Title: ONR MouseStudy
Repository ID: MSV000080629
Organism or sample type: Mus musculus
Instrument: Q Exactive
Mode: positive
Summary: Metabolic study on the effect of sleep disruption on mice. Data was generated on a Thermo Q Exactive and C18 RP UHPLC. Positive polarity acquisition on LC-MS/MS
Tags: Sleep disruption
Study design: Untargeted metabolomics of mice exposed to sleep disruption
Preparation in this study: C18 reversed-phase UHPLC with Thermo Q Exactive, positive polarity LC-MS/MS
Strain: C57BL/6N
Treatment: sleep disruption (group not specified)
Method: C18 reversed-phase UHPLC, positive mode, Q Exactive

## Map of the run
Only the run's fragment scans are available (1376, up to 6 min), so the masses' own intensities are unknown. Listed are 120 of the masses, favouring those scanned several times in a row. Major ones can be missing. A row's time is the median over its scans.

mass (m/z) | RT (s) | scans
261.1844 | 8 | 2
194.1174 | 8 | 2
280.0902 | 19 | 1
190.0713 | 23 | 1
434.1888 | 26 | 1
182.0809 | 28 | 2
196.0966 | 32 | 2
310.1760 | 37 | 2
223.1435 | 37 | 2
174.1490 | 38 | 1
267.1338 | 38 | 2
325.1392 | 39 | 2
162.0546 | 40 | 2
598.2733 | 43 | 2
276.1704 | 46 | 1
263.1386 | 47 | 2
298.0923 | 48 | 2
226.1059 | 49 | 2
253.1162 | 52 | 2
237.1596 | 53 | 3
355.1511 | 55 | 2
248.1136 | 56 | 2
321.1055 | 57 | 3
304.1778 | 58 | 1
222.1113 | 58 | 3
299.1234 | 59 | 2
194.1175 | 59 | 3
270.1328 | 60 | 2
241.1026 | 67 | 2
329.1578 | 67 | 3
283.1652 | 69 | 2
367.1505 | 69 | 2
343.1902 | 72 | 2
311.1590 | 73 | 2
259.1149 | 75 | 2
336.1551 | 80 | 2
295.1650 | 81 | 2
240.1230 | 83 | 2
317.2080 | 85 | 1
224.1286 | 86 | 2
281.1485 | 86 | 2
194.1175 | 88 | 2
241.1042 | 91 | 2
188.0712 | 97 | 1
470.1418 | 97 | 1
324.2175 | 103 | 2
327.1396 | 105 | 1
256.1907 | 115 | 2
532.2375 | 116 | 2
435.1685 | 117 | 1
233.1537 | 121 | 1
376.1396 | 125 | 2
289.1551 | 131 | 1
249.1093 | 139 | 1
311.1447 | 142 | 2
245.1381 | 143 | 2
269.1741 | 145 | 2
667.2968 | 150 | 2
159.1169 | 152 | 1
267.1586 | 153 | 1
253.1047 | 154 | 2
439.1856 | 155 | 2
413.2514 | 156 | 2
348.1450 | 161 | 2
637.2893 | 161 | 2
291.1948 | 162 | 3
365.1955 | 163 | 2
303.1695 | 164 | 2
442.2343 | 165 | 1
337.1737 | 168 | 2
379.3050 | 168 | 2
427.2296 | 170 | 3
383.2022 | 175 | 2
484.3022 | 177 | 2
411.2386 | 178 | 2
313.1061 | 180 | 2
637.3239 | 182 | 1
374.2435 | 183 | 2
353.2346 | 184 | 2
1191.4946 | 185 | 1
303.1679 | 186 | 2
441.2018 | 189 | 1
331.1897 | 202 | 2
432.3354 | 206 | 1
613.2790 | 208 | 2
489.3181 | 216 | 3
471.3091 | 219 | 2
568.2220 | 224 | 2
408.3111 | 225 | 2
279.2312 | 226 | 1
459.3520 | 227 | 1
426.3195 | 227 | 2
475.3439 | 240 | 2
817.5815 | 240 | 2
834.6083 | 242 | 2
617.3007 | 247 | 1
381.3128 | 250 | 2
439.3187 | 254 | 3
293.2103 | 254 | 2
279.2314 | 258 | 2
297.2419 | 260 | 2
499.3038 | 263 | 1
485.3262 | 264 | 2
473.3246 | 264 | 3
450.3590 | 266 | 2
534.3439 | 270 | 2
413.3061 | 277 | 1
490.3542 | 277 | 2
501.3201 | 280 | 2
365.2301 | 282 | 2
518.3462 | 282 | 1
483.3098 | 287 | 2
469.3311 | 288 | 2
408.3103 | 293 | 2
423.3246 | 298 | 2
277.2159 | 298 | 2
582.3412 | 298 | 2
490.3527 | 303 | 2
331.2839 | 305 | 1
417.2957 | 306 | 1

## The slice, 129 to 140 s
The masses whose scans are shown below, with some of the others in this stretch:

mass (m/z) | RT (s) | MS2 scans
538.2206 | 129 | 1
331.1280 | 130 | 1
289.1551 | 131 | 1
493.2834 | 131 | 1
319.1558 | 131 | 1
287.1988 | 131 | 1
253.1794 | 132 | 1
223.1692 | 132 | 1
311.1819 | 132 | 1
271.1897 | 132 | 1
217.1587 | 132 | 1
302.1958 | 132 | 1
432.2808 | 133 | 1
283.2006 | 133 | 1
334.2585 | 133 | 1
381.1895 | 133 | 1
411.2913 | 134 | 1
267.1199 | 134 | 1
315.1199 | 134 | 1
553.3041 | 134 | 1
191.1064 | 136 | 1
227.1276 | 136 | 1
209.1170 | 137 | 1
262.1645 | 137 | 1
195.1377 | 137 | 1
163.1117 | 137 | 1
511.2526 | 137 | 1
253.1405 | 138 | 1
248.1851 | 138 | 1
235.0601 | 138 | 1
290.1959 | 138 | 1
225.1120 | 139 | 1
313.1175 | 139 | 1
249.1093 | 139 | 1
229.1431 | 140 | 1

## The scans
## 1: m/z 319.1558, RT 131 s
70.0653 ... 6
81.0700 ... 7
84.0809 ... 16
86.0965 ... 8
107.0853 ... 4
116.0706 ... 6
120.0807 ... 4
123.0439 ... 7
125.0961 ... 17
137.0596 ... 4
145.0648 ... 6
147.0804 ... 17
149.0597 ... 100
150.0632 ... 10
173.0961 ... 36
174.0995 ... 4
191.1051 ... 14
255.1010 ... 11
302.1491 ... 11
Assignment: Low-mass fragments fit 116.0706 C5H10NO2+, 86.0965 C5H12N+, 84.0809 C5H10N+, 81.0700 C6H9+, 70.0653 C4H8N+.

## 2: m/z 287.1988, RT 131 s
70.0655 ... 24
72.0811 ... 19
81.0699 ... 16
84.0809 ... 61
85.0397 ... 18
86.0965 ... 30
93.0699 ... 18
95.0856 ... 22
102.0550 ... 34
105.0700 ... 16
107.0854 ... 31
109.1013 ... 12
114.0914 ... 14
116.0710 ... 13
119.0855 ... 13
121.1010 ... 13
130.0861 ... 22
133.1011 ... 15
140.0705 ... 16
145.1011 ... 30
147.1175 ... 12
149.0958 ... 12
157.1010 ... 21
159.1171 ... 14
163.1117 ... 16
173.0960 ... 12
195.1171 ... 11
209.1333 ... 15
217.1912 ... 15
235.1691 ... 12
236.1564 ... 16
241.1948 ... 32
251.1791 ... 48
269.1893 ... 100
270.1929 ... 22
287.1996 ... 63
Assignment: Losses from the precursor: H2O to 269.1893, 2 H2O to 251.1791, CH2O2 to 241.1948. Low-mass fragments fit 145.1011 C11H13+, 107.0854 C8H11+, 86.0965 C5H12N+, 84.0809 C5H10N+, 70.0655 C4H8N+.

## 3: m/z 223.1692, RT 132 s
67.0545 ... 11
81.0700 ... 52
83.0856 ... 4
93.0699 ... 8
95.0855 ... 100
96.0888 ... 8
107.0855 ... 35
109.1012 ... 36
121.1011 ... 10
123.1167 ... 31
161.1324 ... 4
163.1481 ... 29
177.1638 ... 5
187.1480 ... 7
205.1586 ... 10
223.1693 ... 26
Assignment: The ion is C14H23O2+.

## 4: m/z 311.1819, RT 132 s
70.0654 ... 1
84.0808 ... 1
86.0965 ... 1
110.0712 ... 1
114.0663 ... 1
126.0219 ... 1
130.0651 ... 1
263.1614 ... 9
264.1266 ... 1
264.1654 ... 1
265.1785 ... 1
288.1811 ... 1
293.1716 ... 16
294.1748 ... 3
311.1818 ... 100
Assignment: Losses from the precursor: H2O to 293.1716. Best ion formula, uncertain: C15H28NaO5+.

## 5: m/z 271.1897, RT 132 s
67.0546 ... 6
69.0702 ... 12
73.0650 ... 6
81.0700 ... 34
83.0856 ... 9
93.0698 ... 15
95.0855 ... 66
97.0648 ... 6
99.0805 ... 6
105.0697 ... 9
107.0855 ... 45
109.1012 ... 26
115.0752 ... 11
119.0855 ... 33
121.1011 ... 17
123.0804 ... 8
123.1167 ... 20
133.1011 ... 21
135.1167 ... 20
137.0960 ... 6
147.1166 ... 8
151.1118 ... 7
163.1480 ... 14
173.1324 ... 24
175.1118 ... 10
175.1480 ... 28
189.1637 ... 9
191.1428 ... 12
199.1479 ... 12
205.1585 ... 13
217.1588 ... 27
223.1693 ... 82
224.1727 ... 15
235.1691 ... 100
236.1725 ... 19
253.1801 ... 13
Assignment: Ion C15H27O4+, likely [M+H]+ of C15H26O4; structure open.
Structure candidates for C15H26O4 [M+H]+, most likely first:
- CC1CCC2C(C)(C)CC(C)(CO)C2(O)C1C(=O)O (0.05)
- CC1(CO)C(O)CCC2(C)C1CCCC21OCCO1 (0.05)
- none of these (0.90)

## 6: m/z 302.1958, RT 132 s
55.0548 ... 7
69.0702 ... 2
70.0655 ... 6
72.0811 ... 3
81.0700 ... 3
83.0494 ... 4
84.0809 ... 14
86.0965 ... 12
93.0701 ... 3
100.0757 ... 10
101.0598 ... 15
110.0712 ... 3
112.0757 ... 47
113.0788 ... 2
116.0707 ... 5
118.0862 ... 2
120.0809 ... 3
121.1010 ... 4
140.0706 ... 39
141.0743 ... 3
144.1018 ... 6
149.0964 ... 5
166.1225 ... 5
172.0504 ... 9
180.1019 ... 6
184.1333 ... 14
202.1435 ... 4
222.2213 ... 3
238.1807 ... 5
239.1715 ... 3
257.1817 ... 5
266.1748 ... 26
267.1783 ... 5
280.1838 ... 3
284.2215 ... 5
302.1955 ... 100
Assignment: Losses from the precursor: 2 H2O to 266.1748, CH2O2 + H2O to 238.1807. Ion C15H28NO5+, likely [M+H]+ of C15H27NO5; structure open.

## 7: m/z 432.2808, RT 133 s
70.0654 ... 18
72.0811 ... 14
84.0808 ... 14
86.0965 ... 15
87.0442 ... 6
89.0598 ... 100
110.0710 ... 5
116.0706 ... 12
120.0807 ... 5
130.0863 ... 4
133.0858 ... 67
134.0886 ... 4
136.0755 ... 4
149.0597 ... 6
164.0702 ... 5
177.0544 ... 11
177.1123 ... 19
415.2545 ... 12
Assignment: Losses from the precursor: NH3 to 415.2545. [M+NH4]+ of C18H38O10, probably Nonaethylene glycol, OCCOCCOCCOCCOCCOCCOCCOCCOCCO.
Structure candidates for C18H38O10 [M+NH4]+, most likely first:
- Nonaethylene glycol, OCCOCCOCCOCCOCCOCCOCCOCCOCCO (0.82)
- none of these (0.18)

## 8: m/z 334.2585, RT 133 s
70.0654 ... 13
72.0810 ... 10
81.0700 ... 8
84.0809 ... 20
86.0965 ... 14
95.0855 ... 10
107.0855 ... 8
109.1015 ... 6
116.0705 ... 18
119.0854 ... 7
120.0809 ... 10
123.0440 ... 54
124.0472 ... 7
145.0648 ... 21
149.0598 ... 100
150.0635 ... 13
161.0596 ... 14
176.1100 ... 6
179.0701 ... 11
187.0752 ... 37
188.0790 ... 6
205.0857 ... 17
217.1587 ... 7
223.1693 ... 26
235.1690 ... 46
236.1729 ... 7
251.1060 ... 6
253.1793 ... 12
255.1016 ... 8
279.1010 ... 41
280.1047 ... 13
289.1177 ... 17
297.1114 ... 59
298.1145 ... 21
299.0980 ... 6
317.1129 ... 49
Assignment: Best ion formula, uncertain: C17H36NO5+.

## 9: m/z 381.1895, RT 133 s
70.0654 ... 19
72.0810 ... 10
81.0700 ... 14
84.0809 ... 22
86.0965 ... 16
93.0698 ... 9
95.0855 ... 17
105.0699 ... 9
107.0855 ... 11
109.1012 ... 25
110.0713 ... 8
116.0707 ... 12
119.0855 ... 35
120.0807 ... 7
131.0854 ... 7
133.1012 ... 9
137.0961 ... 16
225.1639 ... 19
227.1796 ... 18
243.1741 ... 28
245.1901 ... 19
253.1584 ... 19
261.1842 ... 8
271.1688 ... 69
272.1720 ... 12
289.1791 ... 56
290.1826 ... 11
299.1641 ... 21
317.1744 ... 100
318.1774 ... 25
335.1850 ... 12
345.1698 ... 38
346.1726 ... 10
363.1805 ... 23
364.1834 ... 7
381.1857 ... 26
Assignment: Losses from the precursor: H2O to 363.1805, 2 H2O to 345.1698, CH2O2 to 335.1850, CH2O2 + H2O to 317.1744. Low-mass fragments fit 119.0855 C9H11+, 109.1012 C8H13+, 95.0855 C7H11+, 84.0809 C5H10N+, 70.0654 C4H8N+.

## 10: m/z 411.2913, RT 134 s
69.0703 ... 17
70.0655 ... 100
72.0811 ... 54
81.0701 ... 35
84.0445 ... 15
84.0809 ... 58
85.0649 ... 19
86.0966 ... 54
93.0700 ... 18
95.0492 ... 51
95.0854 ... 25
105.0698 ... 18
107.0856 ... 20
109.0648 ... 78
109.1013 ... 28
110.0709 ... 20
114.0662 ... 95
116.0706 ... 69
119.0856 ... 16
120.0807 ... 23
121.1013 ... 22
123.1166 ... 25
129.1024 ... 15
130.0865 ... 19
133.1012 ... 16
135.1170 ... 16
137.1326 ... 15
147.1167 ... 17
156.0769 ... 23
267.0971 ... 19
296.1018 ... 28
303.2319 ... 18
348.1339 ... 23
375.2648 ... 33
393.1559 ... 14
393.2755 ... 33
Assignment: Low-mass fragments fit 116.0706 C5H10NO2+, 86.0966 C5H12N+, 84.0809 C5H10N+, 72.0811 C4H10N+, 70.0655 C4H8N+.

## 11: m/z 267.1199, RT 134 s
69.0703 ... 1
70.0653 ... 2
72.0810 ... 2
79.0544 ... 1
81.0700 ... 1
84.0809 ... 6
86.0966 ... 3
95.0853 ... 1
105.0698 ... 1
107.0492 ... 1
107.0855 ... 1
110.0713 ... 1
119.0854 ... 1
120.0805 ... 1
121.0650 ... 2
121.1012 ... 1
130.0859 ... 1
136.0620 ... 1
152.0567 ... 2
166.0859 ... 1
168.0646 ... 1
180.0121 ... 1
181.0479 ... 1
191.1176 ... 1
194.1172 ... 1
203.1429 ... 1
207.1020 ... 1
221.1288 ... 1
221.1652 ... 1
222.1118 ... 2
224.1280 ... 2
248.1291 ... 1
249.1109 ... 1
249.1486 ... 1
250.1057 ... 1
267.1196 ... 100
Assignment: Low-mass fragments fit 86.0966 C5H12N+, 84.0809 C5H10N+, 72.0810 C4H10N+, 70.0653 C4H8N+, 69.0703 C5H9+.

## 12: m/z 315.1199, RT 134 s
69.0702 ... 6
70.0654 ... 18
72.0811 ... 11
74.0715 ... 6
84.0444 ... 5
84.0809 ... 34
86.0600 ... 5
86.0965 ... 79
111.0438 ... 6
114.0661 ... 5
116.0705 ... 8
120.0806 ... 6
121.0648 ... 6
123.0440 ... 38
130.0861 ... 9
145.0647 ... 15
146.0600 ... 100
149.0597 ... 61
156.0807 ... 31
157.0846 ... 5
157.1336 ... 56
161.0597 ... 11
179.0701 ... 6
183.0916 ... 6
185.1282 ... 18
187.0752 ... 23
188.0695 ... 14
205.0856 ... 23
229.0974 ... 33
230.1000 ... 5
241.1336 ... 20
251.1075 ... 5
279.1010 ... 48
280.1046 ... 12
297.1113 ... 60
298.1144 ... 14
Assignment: Reads as calcium adduct ion (CaC12H23N2O5+).

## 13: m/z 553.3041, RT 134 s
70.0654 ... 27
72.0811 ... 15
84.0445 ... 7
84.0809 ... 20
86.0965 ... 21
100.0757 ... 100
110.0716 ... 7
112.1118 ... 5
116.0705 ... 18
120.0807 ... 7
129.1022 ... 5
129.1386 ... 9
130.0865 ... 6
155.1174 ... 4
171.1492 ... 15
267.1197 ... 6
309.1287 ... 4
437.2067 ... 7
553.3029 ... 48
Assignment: Low-mass fragments fit 116.0705 C5H10NO2+, 86.0965 C5H12N+, 84.0809 C5H10N+, 72.0811 C4H10N+, 70.0654 C4H8N+.

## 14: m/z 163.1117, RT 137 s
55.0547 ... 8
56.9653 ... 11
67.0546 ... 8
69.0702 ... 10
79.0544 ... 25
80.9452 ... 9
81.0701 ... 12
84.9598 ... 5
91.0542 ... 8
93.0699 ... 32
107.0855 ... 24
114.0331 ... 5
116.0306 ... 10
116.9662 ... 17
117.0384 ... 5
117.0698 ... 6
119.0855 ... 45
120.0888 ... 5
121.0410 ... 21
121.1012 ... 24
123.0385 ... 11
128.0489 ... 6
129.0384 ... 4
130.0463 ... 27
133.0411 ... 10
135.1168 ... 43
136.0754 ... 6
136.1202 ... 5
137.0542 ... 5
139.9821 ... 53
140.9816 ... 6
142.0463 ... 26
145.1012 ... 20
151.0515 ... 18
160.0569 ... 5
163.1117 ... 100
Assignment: Losses from the precursor: H2O to 145.1012, CO to 135.1168, C2H6O to 117.0698. The ion is C11H15O+.

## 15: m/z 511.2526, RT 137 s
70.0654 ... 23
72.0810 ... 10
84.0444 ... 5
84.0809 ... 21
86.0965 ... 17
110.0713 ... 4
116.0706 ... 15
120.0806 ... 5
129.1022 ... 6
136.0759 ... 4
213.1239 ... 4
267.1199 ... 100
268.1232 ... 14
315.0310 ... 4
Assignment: Low-mass fragments fit 116.0706 C5H10NO2+, 86.0965 C5H12N+, 84.0809 C5H10N+, 72.0810 C4H10N+, 70.0654 C4H8N+.

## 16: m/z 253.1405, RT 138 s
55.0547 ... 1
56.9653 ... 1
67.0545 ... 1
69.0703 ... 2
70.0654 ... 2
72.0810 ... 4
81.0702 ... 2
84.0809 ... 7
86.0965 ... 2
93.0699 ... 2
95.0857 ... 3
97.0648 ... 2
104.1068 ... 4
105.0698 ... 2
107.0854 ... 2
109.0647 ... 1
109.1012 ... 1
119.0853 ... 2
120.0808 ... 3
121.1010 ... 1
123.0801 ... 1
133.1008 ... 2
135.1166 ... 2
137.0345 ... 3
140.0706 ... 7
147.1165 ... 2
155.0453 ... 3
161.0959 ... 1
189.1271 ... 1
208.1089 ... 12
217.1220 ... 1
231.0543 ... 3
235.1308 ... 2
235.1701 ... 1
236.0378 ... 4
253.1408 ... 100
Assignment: Losses from the precursor: H2O to 235.1308. Low-mass fragments fit 120.0808 C8H10N+, 104.1068 C5H14NO+, 95.0857 C7H11+, 84.0809 C5H10N+, 72.0810 C4H10N+.

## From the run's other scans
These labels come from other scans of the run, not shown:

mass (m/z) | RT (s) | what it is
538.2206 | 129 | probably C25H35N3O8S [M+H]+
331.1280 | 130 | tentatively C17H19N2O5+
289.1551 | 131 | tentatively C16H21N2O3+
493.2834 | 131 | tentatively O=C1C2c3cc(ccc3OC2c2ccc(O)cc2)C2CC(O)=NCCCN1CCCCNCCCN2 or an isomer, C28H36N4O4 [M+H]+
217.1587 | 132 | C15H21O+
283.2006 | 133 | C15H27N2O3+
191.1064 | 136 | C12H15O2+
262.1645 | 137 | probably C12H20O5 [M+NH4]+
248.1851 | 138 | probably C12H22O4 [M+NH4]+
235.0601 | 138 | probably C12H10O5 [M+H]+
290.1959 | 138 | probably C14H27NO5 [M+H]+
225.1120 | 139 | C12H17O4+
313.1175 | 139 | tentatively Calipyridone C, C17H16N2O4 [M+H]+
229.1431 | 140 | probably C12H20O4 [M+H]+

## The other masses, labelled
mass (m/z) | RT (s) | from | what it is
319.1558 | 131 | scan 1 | not assigned
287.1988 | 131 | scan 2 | not assigned
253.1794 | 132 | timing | probably [M+H-H2O]+ of the molecule that gives 271.1897 (C15H26O4)
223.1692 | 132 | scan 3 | C14H23O2+
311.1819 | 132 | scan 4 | tentatively C15H28NaO5+
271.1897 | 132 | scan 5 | probably C15H26O4 [M+H]+
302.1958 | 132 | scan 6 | probably C15H27NO5 [M+H]+
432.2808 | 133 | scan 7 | likely Nonaethylene glycol, C18H38O10 [M+NH4]+, usually a lab contaminant
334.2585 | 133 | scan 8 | tentatively C17H36NO5+
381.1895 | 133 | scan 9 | not assigned
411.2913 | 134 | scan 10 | not assigned
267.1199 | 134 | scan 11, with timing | probably [M+Na]+ of the molecule that gives 262.1645 (C12H20O5)
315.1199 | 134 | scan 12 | probably a calcium adduct ion
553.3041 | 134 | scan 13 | not assigned
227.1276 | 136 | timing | probably [M+H-H2O]+ of the molecule that gives 262.1645 (C12H20O5)
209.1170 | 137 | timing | probably [M+H-2H2O]+ of the molecule that gives 262.1645 (C12H20O5)
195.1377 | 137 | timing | probably [M+H-2H2O]+ of the molecule that gives 248.1851 (C12H22O4)
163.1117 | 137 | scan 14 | C11H15O+
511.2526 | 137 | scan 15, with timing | probably [2M+Na]+ of the molecule that gives 262.1645 (C12H20O5)
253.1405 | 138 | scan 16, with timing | probably [M+Na]+ of the molecule that gives 248.1851 (C12H22O4)
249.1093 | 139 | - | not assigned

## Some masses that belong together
- At 132 s, 2 masses probably come from one molecule, C15H26O4: 271.1897 [M+H]+ and 253.1794 [M+H-H2O]+.
- At 137 s, 5 masses probably come from one molecule, C12H20O5: 262.1645 [M+NH4]+, 267.1199 [M+Na]+, 227.1276 [M+H-H2O]+, 209.1170 [M+H-2H2O]+ and 511.2526 [2M+Na]+.
- At 138 s, 3 masses probably come from one molecule, C12H22O4: 248.1851 [M+NH4]+, 253.1405 [M+Na]+ and 195.1377 [M+H-2H2O]+.